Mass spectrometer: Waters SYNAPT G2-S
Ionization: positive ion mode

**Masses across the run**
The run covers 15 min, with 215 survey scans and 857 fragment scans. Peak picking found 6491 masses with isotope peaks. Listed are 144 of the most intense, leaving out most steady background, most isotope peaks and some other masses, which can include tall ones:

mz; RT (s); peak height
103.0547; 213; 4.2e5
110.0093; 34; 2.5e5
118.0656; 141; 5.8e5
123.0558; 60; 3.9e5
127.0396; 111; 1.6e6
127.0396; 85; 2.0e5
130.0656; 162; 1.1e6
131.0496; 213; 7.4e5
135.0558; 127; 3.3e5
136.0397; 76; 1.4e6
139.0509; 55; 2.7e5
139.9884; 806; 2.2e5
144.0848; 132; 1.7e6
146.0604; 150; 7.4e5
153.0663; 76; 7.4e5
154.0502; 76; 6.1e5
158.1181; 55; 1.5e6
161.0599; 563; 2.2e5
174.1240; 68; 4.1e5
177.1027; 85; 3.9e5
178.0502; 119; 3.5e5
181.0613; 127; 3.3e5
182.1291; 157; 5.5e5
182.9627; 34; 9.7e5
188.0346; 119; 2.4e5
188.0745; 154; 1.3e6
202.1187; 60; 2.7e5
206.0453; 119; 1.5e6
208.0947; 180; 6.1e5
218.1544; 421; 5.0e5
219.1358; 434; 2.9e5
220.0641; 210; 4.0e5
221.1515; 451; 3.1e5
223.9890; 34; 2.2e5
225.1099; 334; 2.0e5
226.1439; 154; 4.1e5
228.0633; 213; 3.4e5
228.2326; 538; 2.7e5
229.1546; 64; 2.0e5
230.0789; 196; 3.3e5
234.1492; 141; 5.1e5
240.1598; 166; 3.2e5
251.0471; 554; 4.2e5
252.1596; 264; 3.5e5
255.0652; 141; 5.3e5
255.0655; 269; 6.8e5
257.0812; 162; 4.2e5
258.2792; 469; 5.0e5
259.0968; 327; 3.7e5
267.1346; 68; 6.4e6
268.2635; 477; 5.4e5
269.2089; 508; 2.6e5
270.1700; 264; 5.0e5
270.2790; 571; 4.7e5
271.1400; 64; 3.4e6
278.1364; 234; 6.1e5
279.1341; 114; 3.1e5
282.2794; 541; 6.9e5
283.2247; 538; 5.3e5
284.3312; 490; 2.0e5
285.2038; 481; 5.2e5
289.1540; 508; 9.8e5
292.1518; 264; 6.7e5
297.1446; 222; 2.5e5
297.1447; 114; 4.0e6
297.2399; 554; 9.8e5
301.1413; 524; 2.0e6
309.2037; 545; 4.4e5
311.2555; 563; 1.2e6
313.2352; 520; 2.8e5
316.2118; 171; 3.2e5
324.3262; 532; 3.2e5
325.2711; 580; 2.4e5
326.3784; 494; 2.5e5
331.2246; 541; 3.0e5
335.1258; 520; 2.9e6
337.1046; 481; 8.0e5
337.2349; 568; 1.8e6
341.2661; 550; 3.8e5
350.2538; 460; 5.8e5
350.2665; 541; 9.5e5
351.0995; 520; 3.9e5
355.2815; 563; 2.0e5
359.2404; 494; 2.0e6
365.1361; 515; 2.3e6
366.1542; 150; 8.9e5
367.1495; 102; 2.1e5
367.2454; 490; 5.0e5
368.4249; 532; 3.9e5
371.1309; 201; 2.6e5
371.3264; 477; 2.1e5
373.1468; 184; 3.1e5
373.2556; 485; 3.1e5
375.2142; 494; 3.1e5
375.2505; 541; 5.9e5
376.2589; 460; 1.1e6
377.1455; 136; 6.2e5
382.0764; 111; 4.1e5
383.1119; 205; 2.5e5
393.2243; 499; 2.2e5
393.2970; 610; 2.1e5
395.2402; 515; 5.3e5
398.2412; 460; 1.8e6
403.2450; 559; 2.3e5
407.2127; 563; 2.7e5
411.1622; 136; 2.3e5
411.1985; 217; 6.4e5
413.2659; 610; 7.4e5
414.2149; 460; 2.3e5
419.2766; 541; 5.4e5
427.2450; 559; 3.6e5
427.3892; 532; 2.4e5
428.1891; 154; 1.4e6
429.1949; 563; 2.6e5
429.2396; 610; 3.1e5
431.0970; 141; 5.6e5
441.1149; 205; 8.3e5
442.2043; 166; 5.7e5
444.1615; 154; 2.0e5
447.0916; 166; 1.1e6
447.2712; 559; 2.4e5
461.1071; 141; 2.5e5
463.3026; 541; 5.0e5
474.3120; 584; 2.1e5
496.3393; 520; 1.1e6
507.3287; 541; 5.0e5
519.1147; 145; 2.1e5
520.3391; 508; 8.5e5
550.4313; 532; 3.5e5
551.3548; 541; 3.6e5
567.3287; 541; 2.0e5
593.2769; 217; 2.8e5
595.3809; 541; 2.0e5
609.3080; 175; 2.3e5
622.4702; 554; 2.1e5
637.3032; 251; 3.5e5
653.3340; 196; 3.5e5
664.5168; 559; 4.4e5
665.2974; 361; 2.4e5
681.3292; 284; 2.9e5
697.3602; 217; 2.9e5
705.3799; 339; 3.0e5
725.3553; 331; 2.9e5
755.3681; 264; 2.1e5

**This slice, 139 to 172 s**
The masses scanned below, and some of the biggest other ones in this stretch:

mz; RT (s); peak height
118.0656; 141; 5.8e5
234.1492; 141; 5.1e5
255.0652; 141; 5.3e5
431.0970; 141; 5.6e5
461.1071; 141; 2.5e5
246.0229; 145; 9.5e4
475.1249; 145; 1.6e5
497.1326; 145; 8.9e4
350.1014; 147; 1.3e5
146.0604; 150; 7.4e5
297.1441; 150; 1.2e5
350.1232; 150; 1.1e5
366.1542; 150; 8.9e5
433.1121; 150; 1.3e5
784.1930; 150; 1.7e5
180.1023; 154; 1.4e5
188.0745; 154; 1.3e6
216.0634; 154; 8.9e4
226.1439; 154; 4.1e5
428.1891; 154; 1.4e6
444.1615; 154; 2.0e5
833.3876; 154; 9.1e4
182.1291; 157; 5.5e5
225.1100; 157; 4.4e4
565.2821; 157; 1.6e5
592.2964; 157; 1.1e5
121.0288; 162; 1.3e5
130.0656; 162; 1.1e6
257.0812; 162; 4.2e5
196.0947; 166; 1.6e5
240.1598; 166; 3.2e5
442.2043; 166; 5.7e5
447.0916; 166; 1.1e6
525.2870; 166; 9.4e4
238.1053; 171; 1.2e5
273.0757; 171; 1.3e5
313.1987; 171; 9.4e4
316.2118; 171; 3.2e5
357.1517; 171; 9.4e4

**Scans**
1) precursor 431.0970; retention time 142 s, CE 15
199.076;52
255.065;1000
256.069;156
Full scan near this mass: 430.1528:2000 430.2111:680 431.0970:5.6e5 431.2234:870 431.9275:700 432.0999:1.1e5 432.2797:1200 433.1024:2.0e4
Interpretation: C21H19O10+; most likely C21H18O10 as [M+H]+. No structure assigned. Likely class: Isoflavonoids.
Annotated peaks: 255.065 = C15H11O4+ | 199.076 = C13H11O2+
Ranked candidates for C21H18O10 [M+H]+: daidzein-7-o-glucuronide, O=C(O)C1OC(Oc2ccc3c(=O)c(-c4ccc(O)cc4)coc3c2)C(O)C(O)C1O: 0.49 | Daidzein 4'-O-glucuronide, O=C(O)C1OC(Oc2ccc(-c3coc4cc(O)ccc4c3=O)cc2)C(O)C(O)C1O: 0.06 | something else: 0.45

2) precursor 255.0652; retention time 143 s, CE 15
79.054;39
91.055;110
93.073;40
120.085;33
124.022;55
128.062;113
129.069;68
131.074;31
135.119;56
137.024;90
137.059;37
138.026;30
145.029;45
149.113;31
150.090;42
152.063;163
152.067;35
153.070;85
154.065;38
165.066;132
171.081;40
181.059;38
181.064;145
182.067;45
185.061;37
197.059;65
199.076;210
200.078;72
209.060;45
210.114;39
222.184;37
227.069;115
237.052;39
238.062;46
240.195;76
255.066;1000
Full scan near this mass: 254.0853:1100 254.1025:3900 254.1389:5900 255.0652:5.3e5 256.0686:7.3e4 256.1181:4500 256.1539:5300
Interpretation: Appears at about the same time as scan 1, whose fragments include this mass, so it may be a piece formed before the scan. Without that clue: Ion formula C15H11O4+; adduct and structure open.
Annotated peaks: 255.066 = precursor | 227.069 = C14H11O3+ loss of CO | 209.060 = C14H9O2+ loss of CH2O2 | 199.076 = C13H11O2+ loss of C2O2 | 197.059 = C13H9O2+ loss of C2H2O2 | 185.061 = C12H9O2+ loss of C3H2O2 | 181.064 = C13H9O+ loss of C2H2O3 | 171.081 = C12H11O+ loss of C3O3 | 153.070 = C12H9+ | 145.029 = C9H5O2+ | 137.024 = C7H5O3+ | 91.055 = C7H7+

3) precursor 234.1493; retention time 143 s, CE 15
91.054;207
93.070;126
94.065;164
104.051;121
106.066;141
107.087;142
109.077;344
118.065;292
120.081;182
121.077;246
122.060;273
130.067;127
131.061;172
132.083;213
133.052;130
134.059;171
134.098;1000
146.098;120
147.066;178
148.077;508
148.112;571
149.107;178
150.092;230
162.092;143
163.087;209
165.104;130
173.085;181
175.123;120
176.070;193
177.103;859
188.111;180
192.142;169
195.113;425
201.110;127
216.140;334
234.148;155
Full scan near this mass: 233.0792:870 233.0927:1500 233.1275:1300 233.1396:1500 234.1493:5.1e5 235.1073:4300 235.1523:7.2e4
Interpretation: Tentative composition C14H20NO2+.
Annotated peaks: 234.148 = precursor | 216.140 = C14H18NO+ loss of H2O | 176.070 = C10H10NO2+ loss of C4H10 | 162.092 = C10H12NO+ loss of C4H8O | 150.092 = C9H12NO+ loss of C5H8O | 148.112 = C10H14N+ loss of C4H6O2 | 148.077 = C9H10NO+ loss of C5H10O | 146.098 = C10H12N+ loss of C4H8O2 | 134.098 = C9H12N+ | 122.060 = C7H8NO+ | 120.081 = C8H10N+ | 118.065 = C8H8N+ | 107.087 = C8H11+ | 106.066 = C7H8N+ | 104.051 = C7H6N+ | 94.065 = C6H8N+ | 93.070 = C7H9+ | 91.054 = C7H7+

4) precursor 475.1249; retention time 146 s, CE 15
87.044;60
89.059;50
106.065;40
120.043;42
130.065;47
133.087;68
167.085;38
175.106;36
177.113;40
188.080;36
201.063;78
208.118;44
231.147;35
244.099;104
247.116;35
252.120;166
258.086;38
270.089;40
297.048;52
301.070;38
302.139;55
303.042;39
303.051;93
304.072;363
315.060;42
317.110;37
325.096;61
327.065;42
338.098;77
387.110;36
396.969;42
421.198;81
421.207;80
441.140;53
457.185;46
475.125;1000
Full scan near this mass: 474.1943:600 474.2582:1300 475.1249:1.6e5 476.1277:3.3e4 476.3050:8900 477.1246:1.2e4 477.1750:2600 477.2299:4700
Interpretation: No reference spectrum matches. No confident formula. Precursor loses H2S to 441.140. Small ions: 89.059 C4H9O2+, 87.044 C4H7O2+.

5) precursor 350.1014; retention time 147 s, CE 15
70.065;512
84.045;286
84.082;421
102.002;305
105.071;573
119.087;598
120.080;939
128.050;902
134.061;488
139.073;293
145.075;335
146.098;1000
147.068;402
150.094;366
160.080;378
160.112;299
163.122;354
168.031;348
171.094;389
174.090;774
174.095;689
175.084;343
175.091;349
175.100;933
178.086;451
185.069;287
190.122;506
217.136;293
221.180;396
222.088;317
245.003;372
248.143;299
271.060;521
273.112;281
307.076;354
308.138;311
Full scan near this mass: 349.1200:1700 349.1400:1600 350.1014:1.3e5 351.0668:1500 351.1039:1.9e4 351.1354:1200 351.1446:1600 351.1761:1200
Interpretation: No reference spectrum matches. Candidate ion formulas, none certain: C12H20N3O7S+ 0.41. Small ions: 146.098 C10H12N+, 119.087 C9H11+, 105.071 C8H9+, 84.082 C5H10N+, 70.065 C4H8N+.

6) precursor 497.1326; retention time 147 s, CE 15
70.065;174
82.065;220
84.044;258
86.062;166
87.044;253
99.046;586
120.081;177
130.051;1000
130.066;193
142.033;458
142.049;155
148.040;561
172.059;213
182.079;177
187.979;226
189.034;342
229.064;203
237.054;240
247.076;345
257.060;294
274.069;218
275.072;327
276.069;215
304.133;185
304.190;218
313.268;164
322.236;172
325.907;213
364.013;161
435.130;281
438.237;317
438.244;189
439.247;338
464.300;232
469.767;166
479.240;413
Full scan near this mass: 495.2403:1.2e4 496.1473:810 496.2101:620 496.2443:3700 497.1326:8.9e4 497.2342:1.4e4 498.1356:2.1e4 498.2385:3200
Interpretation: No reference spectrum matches. No confident formula. Small ions: 130.051 C5H8NO3+, 99.046 C5H7O2+, 87.044 C4H7O2+, 86.062 C4H8NO+, 70.065 C4H8N+.

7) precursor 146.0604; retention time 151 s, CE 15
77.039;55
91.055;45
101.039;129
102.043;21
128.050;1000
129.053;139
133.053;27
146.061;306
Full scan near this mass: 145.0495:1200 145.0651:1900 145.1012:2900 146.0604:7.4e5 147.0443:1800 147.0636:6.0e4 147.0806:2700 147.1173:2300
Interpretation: Ion formula C9H8NO+; adduct and structure open. Likely class: Isoquinolines and derivatives.
Annotated peaks: 146.061 = precursor | 128.050 = C9H6N+ loss of H2O | 101.039 = C8H5+ loss of CH3NO | 91.055 = C7H7+ loss of C2HNO | 77.039 = C6H5+ loss of C3H3NO

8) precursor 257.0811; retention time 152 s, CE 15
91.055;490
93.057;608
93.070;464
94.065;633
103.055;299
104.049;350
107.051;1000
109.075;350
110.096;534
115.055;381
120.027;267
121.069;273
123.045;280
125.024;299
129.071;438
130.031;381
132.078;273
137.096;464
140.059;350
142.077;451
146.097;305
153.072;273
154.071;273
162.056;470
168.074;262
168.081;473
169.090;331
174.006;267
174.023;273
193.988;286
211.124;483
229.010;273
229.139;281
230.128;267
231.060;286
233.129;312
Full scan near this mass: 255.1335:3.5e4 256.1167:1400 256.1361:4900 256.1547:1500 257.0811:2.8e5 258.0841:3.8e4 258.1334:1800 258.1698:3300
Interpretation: Ion formula C15H13O4+; adduct and structure open. This scan alone may not settle the call. Much of the strong signal is not assigned to this ion.

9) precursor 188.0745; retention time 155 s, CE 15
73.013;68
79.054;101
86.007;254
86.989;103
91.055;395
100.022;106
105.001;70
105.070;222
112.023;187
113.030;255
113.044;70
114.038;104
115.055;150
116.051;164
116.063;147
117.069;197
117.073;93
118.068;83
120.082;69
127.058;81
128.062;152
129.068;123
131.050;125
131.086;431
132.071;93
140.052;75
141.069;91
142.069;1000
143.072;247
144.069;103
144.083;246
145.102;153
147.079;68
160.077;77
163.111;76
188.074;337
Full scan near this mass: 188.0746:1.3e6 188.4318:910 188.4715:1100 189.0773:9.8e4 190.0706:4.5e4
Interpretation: C8H14NO2S+; most likely C8H13NO2S as [M+H]+. No structure assigned. Likely class: Carboxylic acids and derivatives. This scan alone may not settle the call.
Annotated peaks: 188.074 = precursor | 142.069 = C7H12NS+ loss of CH2O2 | 140.052 = C7H10NS+ loss of CH4O2 | 127.058 = C7H11S+ loss of CH3NO2 | 120.082 = C8H10N+ | 118.068 = C5H12NS+ loss of C3H2O2 | 117.073 = C6H13S+ loss of C2HNO2 | 116.051 = C8H6N+ | 114.038 = C5H8NS+ loss of C3H6O2 | 113.044 = C6H9S+ loss of C2H5NO2 | 112.023 = C5H6NS+ loss of C3H8O2 | 105.070 = C8H9+ | 105.001 = C3H5O2S+ loss of C5H9N | 100.022 = C4H6NS+ loss of C4H8O2 | 91.055 = C7H7+ | 86.989 = C3H3OS+ | 86.007 = C3H4NS+ | 79.054 = C6H7+
Ranked candidates for C8H13NO2S [M+H]+: 2-butan-2-yl-4,5-dihydro-1,3-thiazole-4-carboxylic acid, CCC(C)C1=NC(C(=O)O)CS1: 0.40 | CCCCC1=NC(C(=O)O)CS1 (in silico): 0.05 | CCC1(C)C=NC(C(=O)O)CS1 (in silico): 0.03 | something else: 0.52

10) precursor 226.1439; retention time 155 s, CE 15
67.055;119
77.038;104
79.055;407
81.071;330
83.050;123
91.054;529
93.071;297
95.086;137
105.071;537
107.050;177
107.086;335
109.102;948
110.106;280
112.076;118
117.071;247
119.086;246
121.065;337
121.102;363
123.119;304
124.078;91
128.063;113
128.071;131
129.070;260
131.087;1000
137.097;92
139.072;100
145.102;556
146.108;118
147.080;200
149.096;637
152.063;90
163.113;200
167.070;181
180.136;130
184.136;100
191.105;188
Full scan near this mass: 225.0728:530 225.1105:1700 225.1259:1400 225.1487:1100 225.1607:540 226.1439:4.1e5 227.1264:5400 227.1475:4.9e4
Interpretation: Tentative composition C12H20NO3+. This scan alone may not settle the call.
Annotated peaks: 167.070 = C9H11O3+ loss of C3H9N | 163.113 = C11H15O+ loss of CH5NO2 | 149.096 = C10H13O+ loss of C2H7NO2 | 147.080 = C10H11O+ | 145.102 = C11H13+ | 137.097 = C9H13O+ loss of C3H7NO2 | 131.087 = C10H11+ | 129.070 = C10H9+ | 123.119 = C9H15+ | 121.102 = C9H13+ | 121.065 = C8H9O+ | 119.086 = C9H11+ | 117.071 = C9H9+ | 109.102 = C8H13+ | 107.086 = C8H11+ | 107.050 = C7H7O+ | 105.071 = C8H9+ | 95.086 = C7H11+ | 93.071 = C7H9+ | 91.054 = C7H7+ | 83.050 = C5H7O+ | 81.071 = C6H9+ | 79.055 = C6H7+ | 77.038 = C6H5+ | 67.055 = C5H7+

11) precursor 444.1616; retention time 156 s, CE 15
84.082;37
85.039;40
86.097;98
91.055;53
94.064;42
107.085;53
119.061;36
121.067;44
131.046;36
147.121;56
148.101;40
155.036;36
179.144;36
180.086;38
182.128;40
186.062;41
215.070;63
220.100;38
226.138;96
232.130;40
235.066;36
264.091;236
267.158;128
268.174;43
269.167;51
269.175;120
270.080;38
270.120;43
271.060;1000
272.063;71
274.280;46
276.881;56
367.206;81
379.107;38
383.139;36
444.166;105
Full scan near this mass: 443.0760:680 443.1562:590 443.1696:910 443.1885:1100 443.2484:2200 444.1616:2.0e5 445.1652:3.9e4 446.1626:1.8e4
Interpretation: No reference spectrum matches. Candidate ion formulas, none certain: C18H26N3O10+ 0.30; C19H30N3O5S2+ 0.10. Small ions: 91.055 C7H7+, 86.097 C5H12N+.

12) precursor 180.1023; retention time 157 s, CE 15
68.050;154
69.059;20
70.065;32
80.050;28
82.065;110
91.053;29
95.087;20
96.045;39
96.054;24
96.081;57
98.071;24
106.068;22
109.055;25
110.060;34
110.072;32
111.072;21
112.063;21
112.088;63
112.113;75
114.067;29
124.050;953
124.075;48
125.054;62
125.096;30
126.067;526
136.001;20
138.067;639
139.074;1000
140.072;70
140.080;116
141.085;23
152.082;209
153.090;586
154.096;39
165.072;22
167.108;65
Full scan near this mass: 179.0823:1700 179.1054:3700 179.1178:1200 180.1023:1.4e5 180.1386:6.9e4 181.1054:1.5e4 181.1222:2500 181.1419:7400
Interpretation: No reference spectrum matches. No confident formula. Small ions: 140.072 C7H10NO2+, 112.113 C7H14N+, 68.050 C4H6N+.

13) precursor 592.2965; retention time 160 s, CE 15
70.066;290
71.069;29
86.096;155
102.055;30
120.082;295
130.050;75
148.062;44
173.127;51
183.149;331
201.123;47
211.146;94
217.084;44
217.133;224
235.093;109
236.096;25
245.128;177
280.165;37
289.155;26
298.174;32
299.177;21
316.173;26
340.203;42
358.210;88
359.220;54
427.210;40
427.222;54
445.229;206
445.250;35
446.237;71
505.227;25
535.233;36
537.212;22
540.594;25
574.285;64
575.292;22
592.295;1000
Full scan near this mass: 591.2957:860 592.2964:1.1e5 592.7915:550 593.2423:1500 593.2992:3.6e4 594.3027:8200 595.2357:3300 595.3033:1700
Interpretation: C28H42N5O9+; most likely C28H41N5O9 as [M+H]+. No structure assigned. Likely class: Polypeptides.
Annotated peaks: 592.295 = precursor | 574.285 = C28H40N5O8+ loss of H2O | 505.227 = C24H33N4O8+ loss of C4H9NO | 446.237 = C21H36NO9+ | 299.177 = C18H23N2O2+ | 298.174 = C9H24N5O6+ | 235.093 = C8H15N2O6+ | 217.133 = C13H17N2O+ | 217.084 = C8H13N2O5+ | 211.146 = C11H19N2O2+ | 183.149 = C10H19N2O+ | 130.050 = C5H8NO3+ | 120.082 = C8H10N+ | 102.055 = C4H8NO2+ | 86.096 = C5H12N+ | 70.066 = C4H8N+

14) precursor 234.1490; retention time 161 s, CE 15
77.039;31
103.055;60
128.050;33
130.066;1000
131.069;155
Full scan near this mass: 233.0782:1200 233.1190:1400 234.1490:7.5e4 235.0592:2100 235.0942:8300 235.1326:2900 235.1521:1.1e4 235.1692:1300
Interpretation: Tentative composition C14H20NO2+.
Annotated peaks: 130.066 = C9H8N+ | 103.055 = C8H7+

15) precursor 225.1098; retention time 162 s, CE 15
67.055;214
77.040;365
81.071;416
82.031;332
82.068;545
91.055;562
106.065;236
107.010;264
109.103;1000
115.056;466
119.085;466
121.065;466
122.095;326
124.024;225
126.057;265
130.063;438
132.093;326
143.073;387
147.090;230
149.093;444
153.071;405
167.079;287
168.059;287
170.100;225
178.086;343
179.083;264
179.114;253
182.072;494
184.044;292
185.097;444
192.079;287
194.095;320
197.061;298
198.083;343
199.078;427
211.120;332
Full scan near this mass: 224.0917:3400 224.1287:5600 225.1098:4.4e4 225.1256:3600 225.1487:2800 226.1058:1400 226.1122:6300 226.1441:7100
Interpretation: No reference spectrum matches. No confident formula. Small ions: 109.103 C8H13+, 81.071 C6H9+, 67.055 C5H7+.

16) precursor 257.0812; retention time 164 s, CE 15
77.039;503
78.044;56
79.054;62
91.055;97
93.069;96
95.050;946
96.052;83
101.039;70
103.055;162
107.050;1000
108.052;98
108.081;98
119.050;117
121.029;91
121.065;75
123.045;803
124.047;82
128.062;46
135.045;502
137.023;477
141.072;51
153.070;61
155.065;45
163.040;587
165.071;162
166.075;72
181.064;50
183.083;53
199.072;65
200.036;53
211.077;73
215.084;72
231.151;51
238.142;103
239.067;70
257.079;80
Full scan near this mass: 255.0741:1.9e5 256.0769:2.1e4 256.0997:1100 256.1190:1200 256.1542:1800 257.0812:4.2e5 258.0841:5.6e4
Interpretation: Dihydrodaidzein, C15H12O4, [M+H]+, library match (level 2). SMILES O=C1c2ccc(O)cc2OCC1c1ccc(O)cc1. Belongs to Phenylpropanoids and polyketides > Isoflavonoids.
Annotated peaks: 257.079 = precursor | 211.077 = C14H11O2+ loss of CH2O2 | 181.064 = C13H9O+ loss of C2H4O3 | 165.071 = C13H9+ loss of C2H4O4 | 163.040 = C9H7O3+ loss of C6H6O | 153.070 = C12H9+ | 137.023 = C7H5O3+ | 135.045 = C8H7O2+ | 123.045 = C7H7O2+ | 121.065 = C8H9O+ | 121.029 = C7H5O2+ | 119.050 = C8H7O+ | 107.050 = C7H7O+ | 103.055 = C8H7+ | 95.050 = C6H7O+ | 93.069 = C7H9+ | 91.055 = C7H7+ benzyl/tropylium | 79.054 = C6H7+ | 77.039 = C6H5+ phenyl

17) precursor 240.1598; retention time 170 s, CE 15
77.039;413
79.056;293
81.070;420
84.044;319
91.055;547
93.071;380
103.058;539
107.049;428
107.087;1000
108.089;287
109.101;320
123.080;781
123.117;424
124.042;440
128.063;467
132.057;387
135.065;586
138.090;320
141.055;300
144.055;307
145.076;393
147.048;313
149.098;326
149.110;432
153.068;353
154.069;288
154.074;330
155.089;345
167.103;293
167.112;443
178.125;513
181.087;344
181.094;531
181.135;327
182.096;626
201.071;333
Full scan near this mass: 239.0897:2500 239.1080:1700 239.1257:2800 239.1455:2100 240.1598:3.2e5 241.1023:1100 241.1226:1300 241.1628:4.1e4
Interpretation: Tentative composition C13H22NO3+.

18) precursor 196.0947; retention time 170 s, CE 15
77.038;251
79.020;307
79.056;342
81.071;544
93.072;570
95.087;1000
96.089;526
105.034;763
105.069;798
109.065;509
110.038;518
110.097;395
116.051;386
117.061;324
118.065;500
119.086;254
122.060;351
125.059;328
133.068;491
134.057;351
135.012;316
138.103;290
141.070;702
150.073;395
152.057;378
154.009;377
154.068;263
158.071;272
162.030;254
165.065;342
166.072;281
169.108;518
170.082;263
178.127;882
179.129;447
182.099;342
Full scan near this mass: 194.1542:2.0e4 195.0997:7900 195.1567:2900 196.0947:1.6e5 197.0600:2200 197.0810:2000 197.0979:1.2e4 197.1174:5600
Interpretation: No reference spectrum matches. No confident formula. Small ions: 95.087 C7H11+, 81.071 C6H9+.

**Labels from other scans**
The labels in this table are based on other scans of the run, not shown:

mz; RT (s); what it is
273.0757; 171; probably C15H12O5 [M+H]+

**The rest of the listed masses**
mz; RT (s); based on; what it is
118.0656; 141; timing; probably an in-source fragment of the molecule that gives 234.1492 (tentatively C14H20NO2+)
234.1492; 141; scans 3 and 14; tentatively C14H20NO2+
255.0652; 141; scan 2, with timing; C15H11O4+, probably an in-source fragment of the molecule that gives 431.0970 (C21H18O10)
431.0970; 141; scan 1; probably C21H18O10 [M+H]+
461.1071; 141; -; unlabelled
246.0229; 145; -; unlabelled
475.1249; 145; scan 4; unlabelled
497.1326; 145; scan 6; unlabelled
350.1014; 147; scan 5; unlabelled
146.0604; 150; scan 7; C9H8NO+
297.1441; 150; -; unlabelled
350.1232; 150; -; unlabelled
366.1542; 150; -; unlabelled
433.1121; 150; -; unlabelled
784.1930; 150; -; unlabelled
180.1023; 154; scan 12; unlabelled
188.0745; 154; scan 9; probably C8H13NO2S [M+H]+
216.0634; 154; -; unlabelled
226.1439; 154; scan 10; tentatively C12H20NO3+
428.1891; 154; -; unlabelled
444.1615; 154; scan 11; unlabelled
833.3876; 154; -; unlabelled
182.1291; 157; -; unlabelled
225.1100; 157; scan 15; unlabelled
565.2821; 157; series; likely an ethoxylated polymer, in a series with steps of C2H4O
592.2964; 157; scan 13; probably C28H41N5O9 [M+H]+
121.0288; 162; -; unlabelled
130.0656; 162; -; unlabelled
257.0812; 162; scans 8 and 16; putatively Dihydrodaidzein, C15H12O4 [M+H]+
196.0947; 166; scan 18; unlabelled
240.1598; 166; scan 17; tentatively C13H22NO3+
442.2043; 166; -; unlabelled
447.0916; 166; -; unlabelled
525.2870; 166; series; likely an ethoxylated polymer, in a series with steps of C2H4O
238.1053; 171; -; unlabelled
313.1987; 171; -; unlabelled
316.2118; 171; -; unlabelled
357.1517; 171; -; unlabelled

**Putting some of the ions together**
- At 141 s, 2 masses probably come from one molecule, C21H18O10: 431.0970 [M+H]+ and 255.0652 fragment.